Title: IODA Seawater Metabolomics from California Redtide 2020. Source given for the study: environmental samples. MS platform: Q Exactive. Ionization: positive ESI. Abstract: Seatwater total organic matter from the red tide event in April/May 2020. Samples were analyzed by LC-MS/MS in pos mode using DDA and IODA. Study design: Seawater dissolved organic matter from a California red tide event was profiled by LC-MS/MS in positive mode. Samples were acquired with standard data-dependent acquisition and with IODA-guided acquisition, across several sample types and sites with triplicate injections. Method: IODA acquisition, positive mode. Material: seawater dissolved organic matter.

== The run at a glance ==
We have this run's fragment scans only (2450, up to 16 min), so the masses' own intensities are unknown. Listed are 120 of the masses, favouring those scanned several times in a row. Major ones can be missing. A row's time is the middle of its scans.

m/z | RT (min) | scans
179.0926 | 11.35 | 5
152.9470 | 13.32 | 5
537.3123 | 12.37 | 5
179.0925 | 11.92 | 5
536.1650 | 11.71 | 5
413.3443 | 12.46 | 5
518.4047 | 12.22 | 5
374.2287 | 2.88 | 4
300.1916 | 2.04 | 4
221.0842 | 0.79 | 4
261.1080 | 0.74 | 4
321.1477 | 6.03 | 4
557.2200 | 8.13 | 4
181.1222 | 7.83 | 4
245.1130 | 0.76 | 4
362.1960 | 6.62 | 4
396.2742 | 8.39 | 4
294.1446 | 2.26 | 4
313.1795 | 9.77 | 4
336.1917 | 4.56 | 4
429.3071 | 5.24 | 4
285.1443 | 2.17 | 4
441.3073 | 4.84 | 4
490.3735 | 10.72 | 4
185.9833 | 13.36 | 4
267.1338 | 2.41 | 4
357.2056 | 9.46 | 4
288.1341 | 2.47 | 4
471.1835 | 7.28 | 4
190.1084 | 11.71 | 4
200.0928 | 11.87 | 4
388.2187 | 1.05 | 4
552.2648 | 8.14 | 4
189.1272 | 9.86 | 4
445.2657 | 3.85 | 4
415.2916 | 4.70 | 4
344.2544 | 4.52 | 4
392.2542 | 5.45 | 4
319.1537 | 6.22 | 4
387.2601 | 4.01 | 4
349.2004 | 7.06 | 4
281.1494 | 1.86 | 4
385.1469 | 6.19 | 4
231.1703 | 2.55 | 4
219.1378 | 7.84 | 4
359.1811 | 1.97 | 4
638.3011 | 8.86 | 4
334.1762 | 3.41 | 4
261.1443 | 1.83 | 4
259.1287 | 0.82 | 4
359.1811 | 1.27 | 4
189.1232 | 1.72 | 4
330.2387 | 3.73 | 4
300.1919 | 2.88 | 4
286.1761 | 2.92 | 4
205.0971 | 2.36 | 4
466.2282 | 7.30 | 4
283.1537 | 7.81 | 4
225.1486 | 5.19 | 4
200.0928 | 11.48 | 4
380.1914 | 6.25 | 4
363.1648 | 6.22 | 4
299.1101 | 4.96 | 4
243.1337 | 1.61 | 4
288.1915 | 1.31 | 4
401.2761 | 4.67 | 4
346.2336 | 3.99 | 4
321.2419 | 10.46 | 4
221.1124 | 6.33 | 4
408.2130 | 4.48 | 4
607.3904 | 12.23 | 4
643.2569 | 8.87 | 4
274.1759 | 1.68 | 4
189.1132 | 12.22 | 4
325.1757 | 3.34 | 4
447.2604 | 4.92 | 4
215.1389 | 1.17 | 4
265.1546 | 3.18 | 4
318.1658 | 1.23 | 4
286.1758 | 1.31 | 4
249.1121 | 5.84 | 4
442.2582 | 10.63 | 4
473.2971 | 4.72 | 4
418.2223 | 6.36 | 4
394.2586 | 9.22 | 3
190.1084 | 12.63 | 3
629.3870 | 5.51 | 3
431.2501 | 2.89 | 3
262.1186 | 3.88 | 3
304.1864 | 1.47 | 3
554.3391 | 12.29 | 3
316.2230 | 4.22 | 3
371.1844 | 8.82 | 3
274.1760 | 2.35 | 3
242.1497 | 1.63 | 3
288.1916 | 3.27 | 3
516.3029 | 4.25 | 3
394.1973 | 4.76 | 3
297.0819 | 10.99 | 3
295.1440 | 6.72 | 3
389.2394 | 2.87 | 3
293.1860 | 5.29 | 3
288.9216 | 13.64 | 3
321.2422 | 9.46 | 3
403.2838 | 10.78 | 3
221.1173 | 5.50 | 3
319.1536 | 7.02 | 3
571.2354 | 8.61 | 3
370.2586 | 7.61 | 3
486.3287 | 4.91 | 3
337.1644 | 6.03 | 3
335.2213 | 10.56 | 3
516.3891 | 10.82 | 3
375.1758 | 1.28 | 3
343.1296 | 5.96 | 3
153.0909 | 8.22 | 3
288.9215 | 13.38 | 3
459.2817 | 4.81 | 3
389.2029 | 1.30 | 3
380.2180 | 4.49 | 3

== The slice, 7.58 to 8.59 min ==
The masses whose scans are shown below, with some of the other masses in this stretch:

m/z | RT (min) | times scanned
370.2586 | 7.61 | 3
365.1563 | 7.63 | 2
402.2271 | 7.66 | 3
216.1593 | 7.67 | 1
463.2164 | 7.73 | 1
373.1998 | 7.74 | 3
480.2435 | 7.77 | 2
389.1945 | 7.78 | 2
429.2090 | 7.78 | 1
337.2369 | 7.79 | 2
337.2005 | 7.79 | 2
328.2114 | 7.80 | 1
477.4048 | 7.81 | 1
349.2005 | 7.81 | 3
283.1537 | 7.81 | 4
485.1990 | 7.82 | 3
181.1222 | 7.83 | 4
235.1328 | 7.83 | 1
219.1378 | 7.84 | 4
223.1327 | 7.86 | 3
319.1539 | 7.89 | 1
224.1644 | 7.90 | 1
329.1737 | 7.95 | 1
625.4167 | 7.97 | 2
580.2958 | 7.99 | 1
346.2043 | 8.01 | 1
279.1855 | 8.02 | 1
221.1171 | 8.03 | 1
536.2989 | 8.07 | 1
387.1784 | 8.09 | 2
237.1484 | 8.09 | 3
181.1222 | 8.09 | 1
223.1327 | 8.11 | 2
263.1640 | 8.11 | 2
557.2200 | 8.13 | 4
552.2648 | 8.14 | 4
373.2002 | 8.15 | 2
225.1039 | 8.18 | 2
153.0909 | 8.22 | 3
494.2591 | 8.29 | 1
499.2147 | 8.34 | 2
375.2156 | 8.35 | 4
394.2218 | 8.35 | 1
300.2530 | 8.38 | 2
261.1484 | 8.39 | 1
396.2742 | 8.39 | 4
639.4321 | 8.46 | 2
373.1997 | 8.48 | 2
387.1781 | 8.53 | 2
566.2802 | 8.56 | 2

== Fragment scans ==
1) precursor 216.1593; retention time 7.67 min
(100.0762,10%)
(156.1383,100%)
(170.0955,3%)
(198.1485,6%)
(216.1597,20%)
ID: Likely formula C11H21NO3 ([M+H]+, ion C11H22NO3+).
Assigned peaks:
- 216.1597: C11H22NO3+ precursor
- 198.1485: C11H20NO2+ loss of H2O
- 156.1383: C9H18NO+ loss of C2H4O2
- 100.0762: C5H10NO+ loss of C6H12O2

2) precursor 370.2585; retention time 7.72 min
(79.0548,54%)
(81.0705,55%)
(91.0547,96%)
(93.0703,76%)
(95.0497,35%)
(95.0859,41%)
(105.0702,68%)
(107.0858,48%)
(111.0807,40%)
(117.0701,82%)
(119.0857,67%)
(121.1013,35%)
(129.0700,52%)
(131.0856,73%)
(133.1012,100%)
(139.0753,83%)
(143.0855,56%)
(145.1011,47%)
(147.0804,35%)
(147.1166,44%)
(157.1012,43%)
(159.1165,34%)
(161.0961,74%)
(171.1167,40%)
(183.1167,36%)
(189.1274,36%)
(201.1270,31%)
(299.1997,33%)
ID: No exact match. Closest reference: 7-hydroxy-1,4a-dimethyl-9-oxo-7-propan-2-yl-2,3,4,4b,5,6,10,10a-octahydrophenanthrene-1-carboxylic acid, CC(C)C1(O)C=C2C(=O)CC3C(C)(C(=O)O)CCCC3(C)C2CC1 ([M+NH4]+ 352.2482), shifted by +18.0106 (+H2O). Ion formula C20H36NO5+. The formula is firmer than the structure.
Assigned peaks:
- 201.1270: C14H17O+
- 189.1274: C13H17O+
- 183.1167: C14H15+
- 171.1167: C13H15+
- 161.0961: C11H13O+
- 159.1165: C12H15+
- 157.1012: C12H13+
- 147.1166: C11H15+
- 147.0804: C10H11O+
- 143.0855: C11H11+
- 139.0753: C8H11O2+
- 129.0700: C10H9+
- 121.1013: C9H13+
- 119.0857: C9H11+
- 117.0701: C9H9+
- 111.0807: C7H11O+
- 107.0858: C8H11+
- 105.0702: C8H9+
- 95.0859: C7H11+
- 95.0497: C6H7O+
- 93.0703: C7H9+
- 91.0547: C7H7+
- 81.0705: C6H9+
- 79.0548: C6H7+

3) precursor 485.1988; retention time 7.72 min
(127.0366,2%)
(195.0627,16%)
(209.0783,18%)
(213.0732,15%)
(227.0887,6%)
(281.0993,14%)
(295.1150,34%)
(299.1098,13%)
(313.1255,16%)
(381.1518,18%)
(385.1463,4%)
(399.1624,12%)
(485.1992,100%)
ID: Likely formula C21H34O11 ([M+Na]+, ion C21H34NaO11+).
Chance of each structure for C21H34O11 [M+Na]+:
- 20% COC(=O)CC(C)OC(=O)CC(C)OC(=O)CC(C)OC(=O)CC(C)OC(=O)CC(C)O (in silico)
- 80% other
Assigned peaks:
- 485.1992: C21H34NaO11+ precursor
- 399.1624: C17H28NaO9+ loss of C4H6O2
- 385.1463: C16H26NaO9+ loss of C5H8O2
- 381.1518: C17H26NaO8+ loss of C4H8O3
- 313.1255: C13H22NaO7+ loss of C8H12O4
- 299.1098: C12H20NaO7+ loss of C9H14O4
- 295.1150: C13H20NaO6+ loss of C8H14O5
- 281.0993: C12H18NaO6+
- 227.0887: C9H16NaO5+
- 213.0732: C8H14NaO5+
- 209.0783: C9H14NaO4+
- 195.0627: C8H12NaO4+
- 127.0366: C4H8NaO3+

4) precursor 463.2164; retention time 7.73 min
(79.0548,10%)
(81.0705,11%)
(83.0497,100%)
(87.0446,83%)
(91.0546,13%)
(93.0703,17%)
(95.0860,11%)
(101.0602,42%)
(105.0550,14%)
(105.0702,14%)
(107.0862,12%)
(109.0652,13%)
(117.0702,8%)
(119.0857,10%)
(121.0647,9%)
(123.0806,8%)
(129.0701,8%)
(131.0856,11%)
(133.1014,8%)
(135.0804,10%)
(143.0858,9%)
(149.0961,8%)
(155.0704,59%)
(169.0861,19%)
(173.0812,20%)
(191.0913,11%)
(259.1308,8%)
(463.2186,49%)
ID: Likely formula C21H34O11 ([M+H]+, ion C21H35O11+). Class: Carboxylic acids and derivatives.
Assigned peaks:
- 463.2186: C21H35O11+ precursor
- 191.0913: C8H15O5+
- 173.0812: C8H13O4+
- 169.0861: C9H13O3+
- 155.0704: C8H11O3+
- 149.0961: C10H13O+
- 143.0858: C11H11+
- 135.0804: C9H11O+
- 129.0701: C10H9+
- 123.0806: C8H11O+
- 121.0647: C8H9O+
- 119.0857: C9H11+
- 117.0702: C9H9+
- 109.0652: C7H9O+
- 107.0862: C8H11+
- 105.0702: C8H9+
- 105.0550: C4H9O3+
- 101.0602: C5H9O2+
- 95.0860: C7H11+
- 93.0703: C7H9+
- 91.0546: C7H7+
- 87.0446: C4H7O2+
- 83.0497: C5H7O+
- 81.0705: C6H9+
- 79.0548: C6H7+

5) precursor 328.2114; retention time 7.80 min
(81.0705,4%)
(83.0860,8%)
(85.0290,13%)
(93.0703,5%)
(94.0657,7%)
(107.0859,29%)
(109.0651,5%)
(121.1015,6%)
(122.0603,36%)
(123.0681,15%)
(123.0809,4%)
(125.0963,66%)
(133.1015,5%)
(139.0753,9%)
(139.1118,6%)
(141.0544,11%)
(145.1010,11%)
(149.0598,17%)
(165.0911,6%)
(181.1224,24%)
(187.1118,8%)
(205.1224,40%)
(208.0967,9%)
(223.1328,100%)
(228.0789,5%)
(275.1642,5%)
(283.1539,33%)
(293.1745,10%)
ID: Ion formula C17H30NO5+; adduct and structure open.
Assigned peaks:
- 293.1745: C17H25O4+ loss of H2O + NH3
- 283.1539: C15H23O5+ loss of C2H7N
- 275.1642: C17H23O3+ loss of 2 H2O + NH3
- 223.1328: C13H19O3+ loss of C4H11NO2
- 181.1224: C11H17O2+ loss of C6H13NO3
- 165.0911: C10H13O2+ loss of C7H17NO3
- 149.0598: C9H9O2+
- 141.0544: C7H9O3+ loss of C10H21NO2
- 139.1118: C9H15O+ loss of C8H15NO4
- 139.0753: C8H11O2+ loss of C9H19NO3
- 125.0963: C8H13O+
- 123.0809: C8H11O+
- 121.1015: C9H13+
- 109.0651: C7H9O+
- 107.0859: C8H11+
- 93.0703: C7H9+
- 85.0290: C4H5O2+
- 83.0860: C6H11+
- 81.0705: C6H9+

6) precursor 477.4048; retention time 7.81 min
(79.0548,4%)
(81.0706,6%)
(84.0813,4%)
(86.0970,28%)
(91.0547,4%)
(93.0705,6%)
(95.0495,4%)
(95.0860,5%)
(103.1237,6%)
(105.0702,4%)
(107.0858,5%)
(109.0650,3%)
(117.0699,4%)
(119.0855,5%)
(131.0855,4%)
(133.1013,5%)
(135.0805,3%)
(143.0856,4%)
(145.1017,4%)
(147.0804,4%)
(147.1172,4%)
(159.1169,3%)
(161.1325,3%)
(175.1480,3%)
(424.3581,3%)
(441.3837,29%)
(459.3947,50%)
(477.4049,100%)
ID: Likely formula C29H52N2O3 ([M+H]+, ion C29H53N2O3+). Class: Steroids and steroid derivatives.
Chance of each structure for C29H52N2O3 [M+H]+:
- 19% CC(CCC(=O)NCCCCCN)C1CCC2C3CC(O)C4CC(O)CCC4(C)C3CCC12C (in silico)
- 81% other
Assigned peaks:
- 477.4049: C29H53N2O3+ precursor
- 459.3947: C29H51N2O2+ loss of H2O
- 441.3837: C29H49N2O+ loss of 2 H2O
- 424.3581: C29H46NO+ loss of 2 H2O + NH3
- 175.1480: C13H19+
- 161.1325: C12H17+
- 159.1169: C12H15+
- 147.1172: C11H15+
- 147.0804: C10H11O+
- 143.0856: C11H11+
- 135.0805: C9H11O+
- 119.0855: C9H11+
- 117.0699: C9H9+
- 109.0650: C7H9O+
- 107.0858: C8H11+
- 105.0702: C8H9+
- 103.1237: C5H15N2+
- 95.0860: C7H11+
- 95.0495: C6H7O+
- 93.0705: C7H9+
- 91.0547: C7H7+
- 86.0970: C5H12N+
- 84.0813: C5H10N+
- 81.0706: C6H9+
- 79.0548: C6H7+

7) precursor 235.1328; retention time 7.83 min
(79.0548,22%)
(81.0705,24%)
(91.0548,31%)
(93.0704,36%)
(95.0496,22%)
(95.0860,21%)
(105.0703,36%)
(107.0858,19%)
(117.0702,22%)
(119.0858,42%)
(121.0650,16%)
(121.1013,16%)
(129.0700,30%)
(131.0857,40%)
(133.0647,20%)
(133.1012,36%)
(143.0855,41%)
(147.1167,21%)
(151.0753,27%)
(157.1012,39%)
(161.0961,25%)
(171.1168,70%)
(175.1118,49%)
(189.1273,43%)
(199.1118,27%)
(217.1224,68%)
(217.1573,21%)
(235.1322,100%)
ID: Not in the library, but it fragments like Damsin (C=C1C(=O)OC2C1CCC(C)C1CCC(=O)C12C) offset by -14.0157 = -CH2. That gives C14H18O3 ([M+H]+). Suggests one CH2 fewer (demethylated form or lower homolog). The link is tentative.
Assigned peaks:
- 235.1322: C14H19O3+ precursor
- 217.1224: C14H17O2+ loss of H2O
- 199.1118: C14H15O+ loss of 2 H2O
- 189.1273: C13H17O+ loss of CH2O2
- 175.1118: C12H15O+ loss of C2H4O2
- 171.1168: C13H15+ loss of CH2O2 + H2O
- 161.0961: C11H13O+ loss of C3H6O2
- 157.1012: C12H13+ loss of C2H6O3
- 147.1167: C11H15+ loss of C3H4O3
- 143.0855: C11H11+ loss of C3H8O3
- 133.0647: C9H9O+ loss of C5H10O2
- 129.0700: C10H9+ loss of C4H10O3
- 121.1013: C9H13+ loss of C5H6O3
- 121.0650: C8H9O+ loss of C6H10O2
- 119.0858: C9H11+ loss of C5H8O3
- 117.0702: C9H9+ loss of C5H10O3
- 107.0858: C8H11+ loss of C6H8O3
- 105.0703: C8H9+ loss of C6H10O3
- 95.0860: C7H11+ loss of C7H8O3
- 95.0496: C6H7O+ loss of C8H12O2
- 93.0704: C7H9+ loss of C7H10O3
- 91.0548: C7H7+ loss of C7H12O3
- 81.0705: C6H9+ loss of C8H10O3
- 79.0548: C6H7+ loss of C8H12O3

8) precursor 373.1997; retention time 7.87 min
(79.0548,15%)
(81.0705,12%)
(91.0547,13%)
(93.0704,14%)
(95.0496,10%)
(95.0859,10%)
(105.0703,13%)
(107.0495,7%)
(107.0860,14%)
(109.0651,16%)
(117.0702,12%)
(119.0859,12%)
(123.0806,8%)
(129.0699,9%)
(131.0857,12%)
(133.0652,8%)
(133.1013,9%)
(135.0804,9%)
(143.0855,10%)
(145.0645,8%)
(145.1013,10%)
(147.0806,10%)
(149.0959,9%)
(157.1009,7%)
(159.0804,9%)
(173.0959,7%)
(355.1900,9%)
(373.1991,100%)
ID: Ion formula C22H29O5+; adduct and structure open.
Assigned peaks:
- 373.1991: C22H29O5+ precursor
- 355.1900: C22H27O4+ loss of H2O
- 173.0959: C12H13O+
- 159.0804: C11H11O+
- 157.1009: C12H13+
- 149.0959: C10H13O+
- 147.0806: C10H11O+
- 145.0645: C10H9O+
- 143.0855: C11H11+
- 135.0804: C9H11O+
- 133.0652: C9H9O+
- 129.0699: C10H9+
- 123.0806: C8H11O+
- 119.0859: C9H11+
- 117.0702: C9H9+
- 109.0651: C7H9O+
- 107.0860: C8H11+
- 107.0495: C7H7O+
- 105.0703: C8H9+
- 95.0859: C7H11+
- 95.0496: C6H7O+
- 93.0704: C7H9+
- 91.0547: C7H7+
- 81.0705: C6H9+
- 79.0548: C6H7+

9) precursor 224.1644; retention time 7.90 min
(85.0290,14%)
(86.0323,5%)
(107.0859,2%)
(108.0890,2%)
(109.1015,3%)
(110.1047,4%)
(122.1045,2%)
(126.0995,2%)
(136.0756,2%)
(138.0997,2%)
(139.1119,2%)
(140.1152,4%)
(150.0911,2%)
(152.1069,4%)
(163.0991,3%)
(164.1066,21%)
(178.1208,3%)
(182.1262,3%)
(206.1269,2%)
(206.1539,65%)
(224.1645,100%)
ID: Ion formula C13H22NO2+; adduct and structure open.
Assigned peaks:
- 224.1645: C13H22NO2+ precursor
- 206.1539: C13H20NO+ loss of H2O
- 164.1066: C10H14NO+ loss of C3H8O
- 152.1069: C9H14NO+ loss of C4H8O
- 85.0290: C4H5O2+ loss of C9H17N

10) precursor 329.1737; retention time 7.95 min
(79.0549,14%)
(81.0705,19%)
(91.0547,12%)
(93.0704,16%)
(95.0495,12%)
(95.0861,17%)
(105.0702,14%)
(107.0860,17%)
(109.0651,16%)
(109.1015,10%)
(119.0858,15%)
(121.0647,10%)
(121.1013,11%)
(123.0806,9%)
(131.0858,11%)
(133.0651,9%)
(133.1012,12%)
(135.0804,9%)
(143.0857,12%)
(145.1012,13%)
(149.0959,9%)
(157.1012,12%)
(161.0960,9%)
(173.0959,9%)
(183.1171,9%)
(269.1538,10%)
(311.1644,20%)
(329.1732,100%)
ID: Level 3: related to the [M+H]+ ion of Canrenoic acid, CC12CCC(=O)C=C1C=CC1C2CCC2(C)C1CCC2(O)CCC(=O)O, with -C2H6 (-30.0470 Da). Ion C20H25O4+, neutral C20H24O4. The formula is firmer than the structure.
Assigned peaks:
- 329.1732: C20H25O4+ precursor
- 183.1171: C14H15+ loss of C6H10O4
- 173.0959: C12H13O+ loss of C8H12O3
- 161.0960: C11H13O+ loss of C9H12O3
- 157.1012: C12H13+ loss of C8H12O4
- 149.0959: C10H13O+ loss of C10H12O3
- 143.0857: C11H11+ loss of C9H14O4
- 135.0804: C9H11O+ loss of C11H14O3
- 133.0651: C9H9O+ loss of C11H16O3
- 123.0806: C8H11O+
- 121.1013: C9H13+
- 121.0647: C8H9O+
- 119.0858: C9H11+
- 109.0651: C7H9O+
- 107.0860: C8H11+
- 105.0702: C8H9+
- 95.0861: C7H11+
- 95.0495: C6H7O+
- 93.0704: C7H9+
- 91.0547: C7H7+
- 81.0705: C6H9+
- 79.0549: C6H7+

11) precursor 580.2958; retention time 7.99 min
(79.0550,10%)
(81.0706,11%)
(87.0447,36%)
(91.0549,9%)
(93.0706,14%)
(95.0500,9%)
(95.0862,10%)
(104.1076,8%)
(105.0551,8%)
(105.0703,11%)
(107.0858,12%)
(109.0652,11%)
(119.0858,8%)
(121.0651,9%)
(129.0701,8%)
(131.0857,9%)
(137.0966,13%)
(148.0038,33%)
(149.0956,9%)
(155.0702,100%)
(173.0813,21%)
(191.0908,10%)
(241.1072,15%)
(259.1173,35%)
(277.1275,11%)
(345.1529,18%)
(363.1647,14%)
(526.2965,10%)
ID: Ion formula C26H46NO13+; adduct and structure open.
Assigned peaks:
- 363.1647: C16H27O9+
- 277.1275: C12H21O7+
- 259.1173: C12H19O6+
- 241.1072: C12H17O5+
- 191.0908: C8H15O5+
- 173.0813: C8H13O4+
- 155.0702: C8H11O3+
- 149.0956: C10H13O+
- 137.0966: C9H13O+
- 129.0701: C10H9+
- 121.0651: C8H9O+
- 119.0858: C9H11+
- 109.0652: C7H9O+
- 107.0858: C8H11+
- 105.0703: C8H9+
- 105.0551: C4H9O3+
- 95.0862: C7H11+
- 95.0500: C6H7O+
- 93.0706: C7H9+
- 91.0549: C7H7+
- 87.0447: C4H7O2+
- 81.0706: C6H9+
- 79.0550: C6H7+

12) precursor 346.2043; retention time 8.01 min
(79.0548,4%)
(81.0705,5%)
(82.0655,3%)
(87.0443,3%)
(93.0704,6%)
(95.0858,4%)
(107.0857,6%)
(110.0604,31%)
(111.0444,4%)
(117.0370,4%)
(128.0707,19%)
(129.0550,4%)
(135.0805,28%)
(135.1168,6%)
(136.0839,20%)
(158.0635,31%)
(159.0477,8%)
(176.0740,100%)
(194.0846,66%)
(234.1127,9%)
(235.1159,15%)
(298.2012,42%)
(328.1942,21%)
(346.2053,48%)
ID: Best ion formula, uncertain: C17H32NO4S+.
Assigned peaks:
- 346.2053: C17H32NO4S+ precursor
- 328.1942: C17H30NO3S+ loss of H2O
- 298.2012: C16H28NO4+ loss of CH4S
- 235.1159: C14H19OS+
- 194.0846: C7H16NO3S+ loss of C10H16O
- 176.0740: C7H14NO2S+ loss of C10H18O2
- 159.0477: C7H11O2S+ loss of C10H21NO2
- 158.0635: C7H12NOS+ loss of C10H20O3
- 135.1168: C10H15+
- 135.0805: C9H11O+
- 128.0707: C6H10NO2+
- 117.0370: C5H9OS+
- 111.0444: C6H7O2+
- 110.0604: C6H8NO+
- 107.0857: C8H11+
- 95.0858: C7H11+
- 93.0704: C7H9+
- 81.0705: C6H9+

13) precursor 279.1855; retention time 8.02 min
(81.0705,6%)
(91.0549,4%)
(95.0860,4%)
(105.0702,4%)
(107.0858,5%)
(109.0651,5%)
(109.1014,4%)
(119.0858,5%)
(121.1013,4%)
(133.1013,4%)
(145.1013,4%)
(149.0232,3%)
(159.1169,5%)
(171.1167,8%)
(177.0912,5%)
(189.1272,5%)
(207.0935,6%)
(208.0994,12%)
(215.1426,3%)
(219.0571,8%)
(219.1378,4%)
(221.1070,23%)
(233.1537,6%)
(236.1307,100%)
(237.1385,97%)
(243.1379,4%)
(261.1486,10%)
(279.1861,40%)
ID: Likely formula C19H22N2 ([M+H]+, ion C19H23N2+).
Chance of each structure for C19H22N2 [M+H]+:
- 10% CCN(c1ccc(-c2cc3ccccc3[nH]2)cc1)C(C)C (in silico)
- 90% other
Assigned peaks:
- 279.1861: C19H23N2+ precursor
- 237.1385: C16H17N2+ loss of C3H6
- 236.1307: C16H16N2+•
- 221.1070: C15H13N2+ loss of C4H10
- 208.0994: C14H12N2+•
- 171.1167: C13H15+ loss of C6H8N2
- 159.1169: C12H15+ loss of C7H8N2
- 119.0858: C9H11+ loss of C10H12N2
- 109.1014: C8H13+ loss of C11H10N2
- 107.0858: C8H11+ loss of C11H12N2
- 95.0860: C7H11+ loss of C12H12N2
- 81.0705: C6H9+ loss of C13H14N2

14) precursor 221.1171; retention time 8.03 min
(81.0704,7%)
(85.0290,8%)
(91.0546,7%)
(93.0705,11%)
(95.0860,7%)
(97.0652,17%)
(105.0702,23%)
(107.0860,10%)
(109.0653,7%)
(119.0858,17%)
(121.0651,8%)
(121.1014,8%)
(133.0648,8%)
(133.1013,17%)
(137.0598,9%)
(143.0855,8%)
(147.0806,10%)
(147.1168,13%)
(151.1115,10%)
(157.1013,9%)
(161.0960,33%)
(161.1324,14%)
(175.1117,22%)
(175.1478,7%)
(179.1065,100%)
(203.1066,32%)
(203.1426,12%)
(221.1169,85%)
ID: Likely formula C13H16O3 ([M+H]+, ion C13H17O3+).
Chance of each structure for C13H16O3 [M+H]+:
- 18% CC(=O)C=CC12OC1(C)C=CC(=O)C2(C)C
- 82% other
Assigned peaks:
- 221.1169: C13H17O3+ precursor
- 203.1066: C13H15O2+ loss of H2O
- 179.1065: C11H15O2+ loss of C2H2O
- 175.1117: C12H15O+ loss of CH2O2
- 161.0960: C11H13O+ loss of C2H4O2
- 157.1013: C12H13+ loss of CH2O2 + H2O
- 151.1115: C10H15O+ loss of C3H2O2
- 147.1168: C11H15+ loss of C2H2O3
- 147.0806: C10H11O+ loss of C3H6O2
- 143.0855: C11H11+ loss of C2H6O3
- 137.0598: C8H9O2+ loss of C5H8O
- 133.0648: C9H9O+ loss of C4H8O2
- 121.1014: C9H13+ loss of C4H4O3
- 121.0651: C8H9O+ loss of C5H8O2
- 119.0858: C9H11+ loss of C4H6O3
- 109.0653: C7H9O+ loss of C6H8O2
- 107.0860: C8H11+ loss of C5H6O3
- 105.0702: C8H9+ loss of C5H8O3
- 97.0652: C6H9O+ loss of C7H8O2
- 95.0860: C7H11+ loss of C6H6O3
- 93.0705: C7H9+ loss of C6H8O3
- 91.0546: C7H7+ loss of C6H10O3
- 85.0290: C4H5O2+ loss of C9H12O
- 81.0704: C6H9+ loss of C7H8O3

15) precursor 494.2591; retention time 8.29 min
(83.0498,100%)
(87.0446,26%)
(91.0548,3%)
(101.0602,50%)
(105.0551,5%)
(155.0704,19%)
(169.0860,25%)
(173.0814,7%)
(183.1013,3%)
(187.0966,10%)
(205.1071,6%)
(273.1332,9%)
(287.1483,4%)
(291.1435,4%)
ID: Likely formula C22H36O11 ([M+NH4]+, ion C22H40NO11+). Class: Carboxylic acids and derivatives.
Assigned peaks:
- 273.1332: C13H21O6+
- 205.1071: C9H17O5+
- 187.0966: C9H15O4+
- 173.0814: C8H13O4+
- 169.0860: C9H13O3+
- 155.0704: C8H11O3+
- 105.0551: C4H9O3+
- 101.0602: C5H9O2+
- 87.0446: C4H7O2+
- 83.0498: C5H7O+

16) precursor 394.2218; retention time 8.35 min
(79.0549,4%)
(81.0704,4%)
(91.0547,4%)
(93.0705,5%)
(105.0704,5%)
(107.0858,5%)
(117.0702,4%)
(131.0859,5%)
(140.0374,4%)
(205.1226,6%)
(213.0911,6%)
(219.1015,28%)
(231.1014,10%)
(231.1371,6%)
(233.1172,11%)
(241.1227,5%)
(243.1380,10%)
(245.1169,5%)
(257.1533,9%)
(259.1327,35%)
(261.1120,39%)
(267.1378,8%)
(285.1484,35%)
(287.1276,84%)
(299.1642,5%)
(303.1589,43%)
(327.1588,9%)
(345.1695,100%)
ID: Likely formula C21H28O6 ([M+NH4]+, ion C21H32NO6+).
Assigned peaks:
- 345.1695: C20H25O5+
- 327.1588: C20H23O4+
- 303.1589: C18H23O4+ loss of C3H9NO2
- 299.1642: C19H23O3+
- 285.1484: C18H21O3+
- 267.1378: C18H19O2+
- 261.1120: C15H17O4+ loss of C6H15NO2
- 259.1327: C16H19O3+ loss of C5H13NO3
- 257.1533: C17H21O2+ loss of C4H11NO4
- 245.1169: C15H17O3+ loss of C6H15NO3
- 243.1380: C16H19O2+ loss of C5H13NO4
- 233.1172: C14H17O3+ loss of C7H15NO3
- 231.1014: C14H15O3+ loss of C7H17NO3
- 219.1015: C13H15O3+ loss of C8H17NO3
- 213.0911: C14H13O2+
- 205.1226: C13H17O2+ loss of C8H15NO4
- 117.0702: C9H9+
- 107.0858: C8H11+
- 105.0704: C8H9+
- 93.0705: C7H9+
- 91.0547: C7H7+
- 81.0704: C6H9+
- 79.0549: C6H7+

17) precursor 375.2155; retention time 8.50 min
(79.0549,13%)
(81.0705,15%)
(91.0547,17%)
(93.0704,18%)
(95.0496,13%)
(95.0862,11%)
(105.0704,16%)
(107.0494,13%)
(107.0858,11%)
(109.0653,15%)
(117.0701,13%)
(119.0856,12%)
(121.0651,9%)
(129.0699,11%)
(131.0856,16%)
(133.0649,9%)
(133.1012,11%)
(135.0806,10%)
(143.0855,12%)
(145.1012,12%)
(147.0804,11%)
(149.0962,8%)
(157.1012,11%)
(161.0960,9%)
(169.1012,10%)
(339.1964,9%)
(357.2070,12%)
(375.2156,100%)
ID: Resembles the [M+H]+ spectrum of Bufarenogin (CC12CCC(O)CC1CCC1C2C(=O)C(O)C2(C)C(c3ccc(=O)oc3)CCC12O, m/z 417.2272); the precursor differs by -C2H2O. Likely C22H30O5, observed as [M+H]+. Treat the relationship as a lead only.
Assigned peaks:
- 375.2156: C22H31O5+ precursor
- 357.2070: C22H29O4+ loss of H2O
- 169.1012: C13H13+
- 161.0960: C11H13O+
- 157.1012: C12H13+
- 149.0962: C10H13O+
- 147.0804: C10H11O+
- 143.0855: C11H11+
- 135.0806: C9H11O+
- 133.0649: C9H9O+
- 129.0699: C10H9+
- 121.0651: C8H9O+
- 119.0856: C9H11+
- 117.0701: C9H9+
- 109.0653: C7H9O+
- 107.0858: C8H11+
- 107.0494: C7H7O+
- 105.0704: C8H9+
- 95.0862: C7H11+
- 95.0496: C6H7O+
- 93.0704: C7H9+
- 91.0547: C7H7+
- 81.0705: C6H9+
- 79.0549: C6H7+

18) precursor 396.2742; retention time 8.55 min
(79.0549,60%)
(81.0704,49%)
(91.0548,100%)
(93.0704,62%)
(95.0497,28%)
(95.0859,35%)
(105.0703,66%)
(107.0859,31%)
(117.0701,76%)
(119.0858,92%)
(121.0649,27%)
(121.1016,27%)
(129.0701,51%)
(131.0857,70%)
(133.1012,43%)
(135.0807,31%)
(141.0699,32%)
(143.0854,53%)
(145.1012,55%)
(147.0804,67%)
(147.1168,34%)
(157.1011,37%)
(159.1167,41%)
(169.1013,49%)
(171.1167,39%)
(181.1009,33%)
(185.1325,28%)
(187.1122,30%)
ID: Ion formula C22H38NO5+; adduct and structure open.
Assigned peaks:
- 187.1122: C13H15O+
- 185.1325: C14H17+
- 181.1009: C14H13+
- 171.1167: C13H15+
- 169.1013: C13H13+
- 159.1167: C12H15+
- 157.1011: C12H13+
- 147.1168: C11H15+
- 147.0804: C10H11O+
- 143.0854: C11H11+
- 141.0699: C11H9+
- 135.0807: C9H11O+
- 129.0701: C10H9+
- 121.1016: C9H13+
- 121.0649: C8H9O+
- 119.0858: C9H11+
- 117.0701: C9H9+
- 107.0859: C8H11+
- 105.0703: C8H9+
- 95.0859: C7H11+
- 95.0497: C6H7O+
- 93.0704: C7H9+
- 91.0548: C7H7+
- 81.0704: C6H9+
- 79.0549: C6H7+

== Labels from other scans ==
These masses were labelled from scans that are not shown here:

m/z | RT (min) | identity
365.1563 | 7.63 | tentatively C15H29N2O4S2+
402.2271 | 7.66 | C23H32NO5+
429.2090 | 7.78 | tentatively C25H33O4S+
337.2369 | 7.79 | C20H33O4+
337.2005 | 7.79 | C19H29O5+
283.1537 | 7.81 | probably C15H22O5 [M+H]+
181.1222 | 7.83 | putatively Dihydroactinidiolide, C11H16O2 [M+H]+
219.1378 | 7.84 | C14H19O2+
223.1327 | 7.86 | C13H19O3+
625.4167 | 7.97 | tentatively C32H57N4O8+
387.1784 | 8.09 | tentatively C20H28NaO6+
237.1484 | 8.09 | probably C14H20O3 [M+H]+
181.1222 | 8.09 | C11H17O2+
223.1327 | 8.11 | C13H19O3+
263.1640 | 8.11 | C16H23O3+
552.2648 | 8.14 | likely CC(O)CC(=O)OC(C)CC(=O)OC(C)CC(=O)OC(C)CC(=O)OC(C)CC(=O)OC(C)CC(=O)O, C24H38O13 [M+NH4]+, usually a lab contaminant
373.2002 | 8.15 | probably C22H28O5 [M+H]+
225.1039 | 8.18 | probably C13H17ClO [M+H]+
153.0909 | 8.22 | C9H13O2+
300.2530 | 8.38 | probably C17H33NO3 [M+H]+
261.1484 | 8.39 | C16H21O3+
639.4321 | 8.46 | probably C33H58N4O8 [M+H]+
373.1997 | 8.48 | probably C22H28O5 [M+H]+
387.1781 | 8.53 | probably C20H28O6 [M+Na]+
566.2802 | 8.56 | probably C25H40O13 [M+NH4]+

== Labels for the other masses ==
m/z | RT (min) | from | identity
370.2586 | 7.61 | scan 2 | C20H36NO5+
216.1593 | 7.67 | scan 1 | probably C11H21NO3 [M+H]+
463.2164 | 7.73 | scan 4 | probably C21H34O11 [M+H]+
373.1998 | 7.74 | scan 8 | C22H29O5+
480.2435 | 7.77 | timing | probably [M+NH4]+ of the molecule that gives 463.2164 (C21H34O11)
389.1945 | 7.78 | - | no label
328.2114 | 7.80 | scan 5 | C17H30NO5+
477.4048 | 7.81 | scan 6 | probably C29H52N2O3 [M+H]+
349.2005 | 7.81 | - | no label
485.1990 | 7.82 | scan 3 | probably C21H34O11 [M+Na]+
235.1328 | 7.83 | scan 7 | probably C14H18O3 [M+H]+
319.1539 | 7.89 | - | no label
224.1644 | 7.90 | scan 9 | C13H22NO2+
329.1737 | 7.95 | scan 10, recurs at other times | probably C20H24O4 [M+H]+ (perhaps background, or a peak's tail)
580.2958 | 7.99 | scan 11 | C26H46NO13+
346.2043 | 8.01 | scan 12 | tentatively C17H32NO4S+
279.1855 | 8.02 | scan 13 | probably C19H22N2 [M+H]+
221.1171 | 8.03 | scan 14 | probably C13H16O3 [M+H]+
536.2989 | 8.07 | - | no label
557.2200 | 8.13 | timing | probably [M+Na]+ of the molecule that gives 552.2648 (C24H38O13), usually a lab contaminant
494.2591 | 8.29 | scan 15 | probably C22H36O11 [M+NH4]+
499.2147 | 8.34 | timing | probably [M+Na]+ of the molecule that gives 494.2591 (C22H36O11)
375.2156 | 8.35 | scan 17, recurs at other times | probably C22H30O5 [M+H]+ (perhaps background, or a peak's tail)
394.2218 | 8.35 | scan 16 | probably C21H28O6 [M+NH4]+
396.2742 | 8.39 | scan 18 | C22H38NO5+

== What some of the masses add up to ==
- At 7.73 min, 2 masses probably come from one molecule, C21H34O11: 463.2164 [M+H]+ and 480.2435 [M+NH4]+.
- At 8.14 min, 2 masses probably come from one molecule, likely CC(O)CC(=O)OC(C)CC(=O)OC(C)CC(=O)OC(C)CC(=O)OC(C)CC(=O)OC(C)CC(=O)O (C24H38O13), usually a lab contaminant: 552.2648 [M+NH4]+ and 557.2200 [M+Na]+.
- At 8.29 min, 2 masses probably come from one molecule, C22H36O11: 494.2591 [M+NH4]+ and 499.2147 [M+Na]+.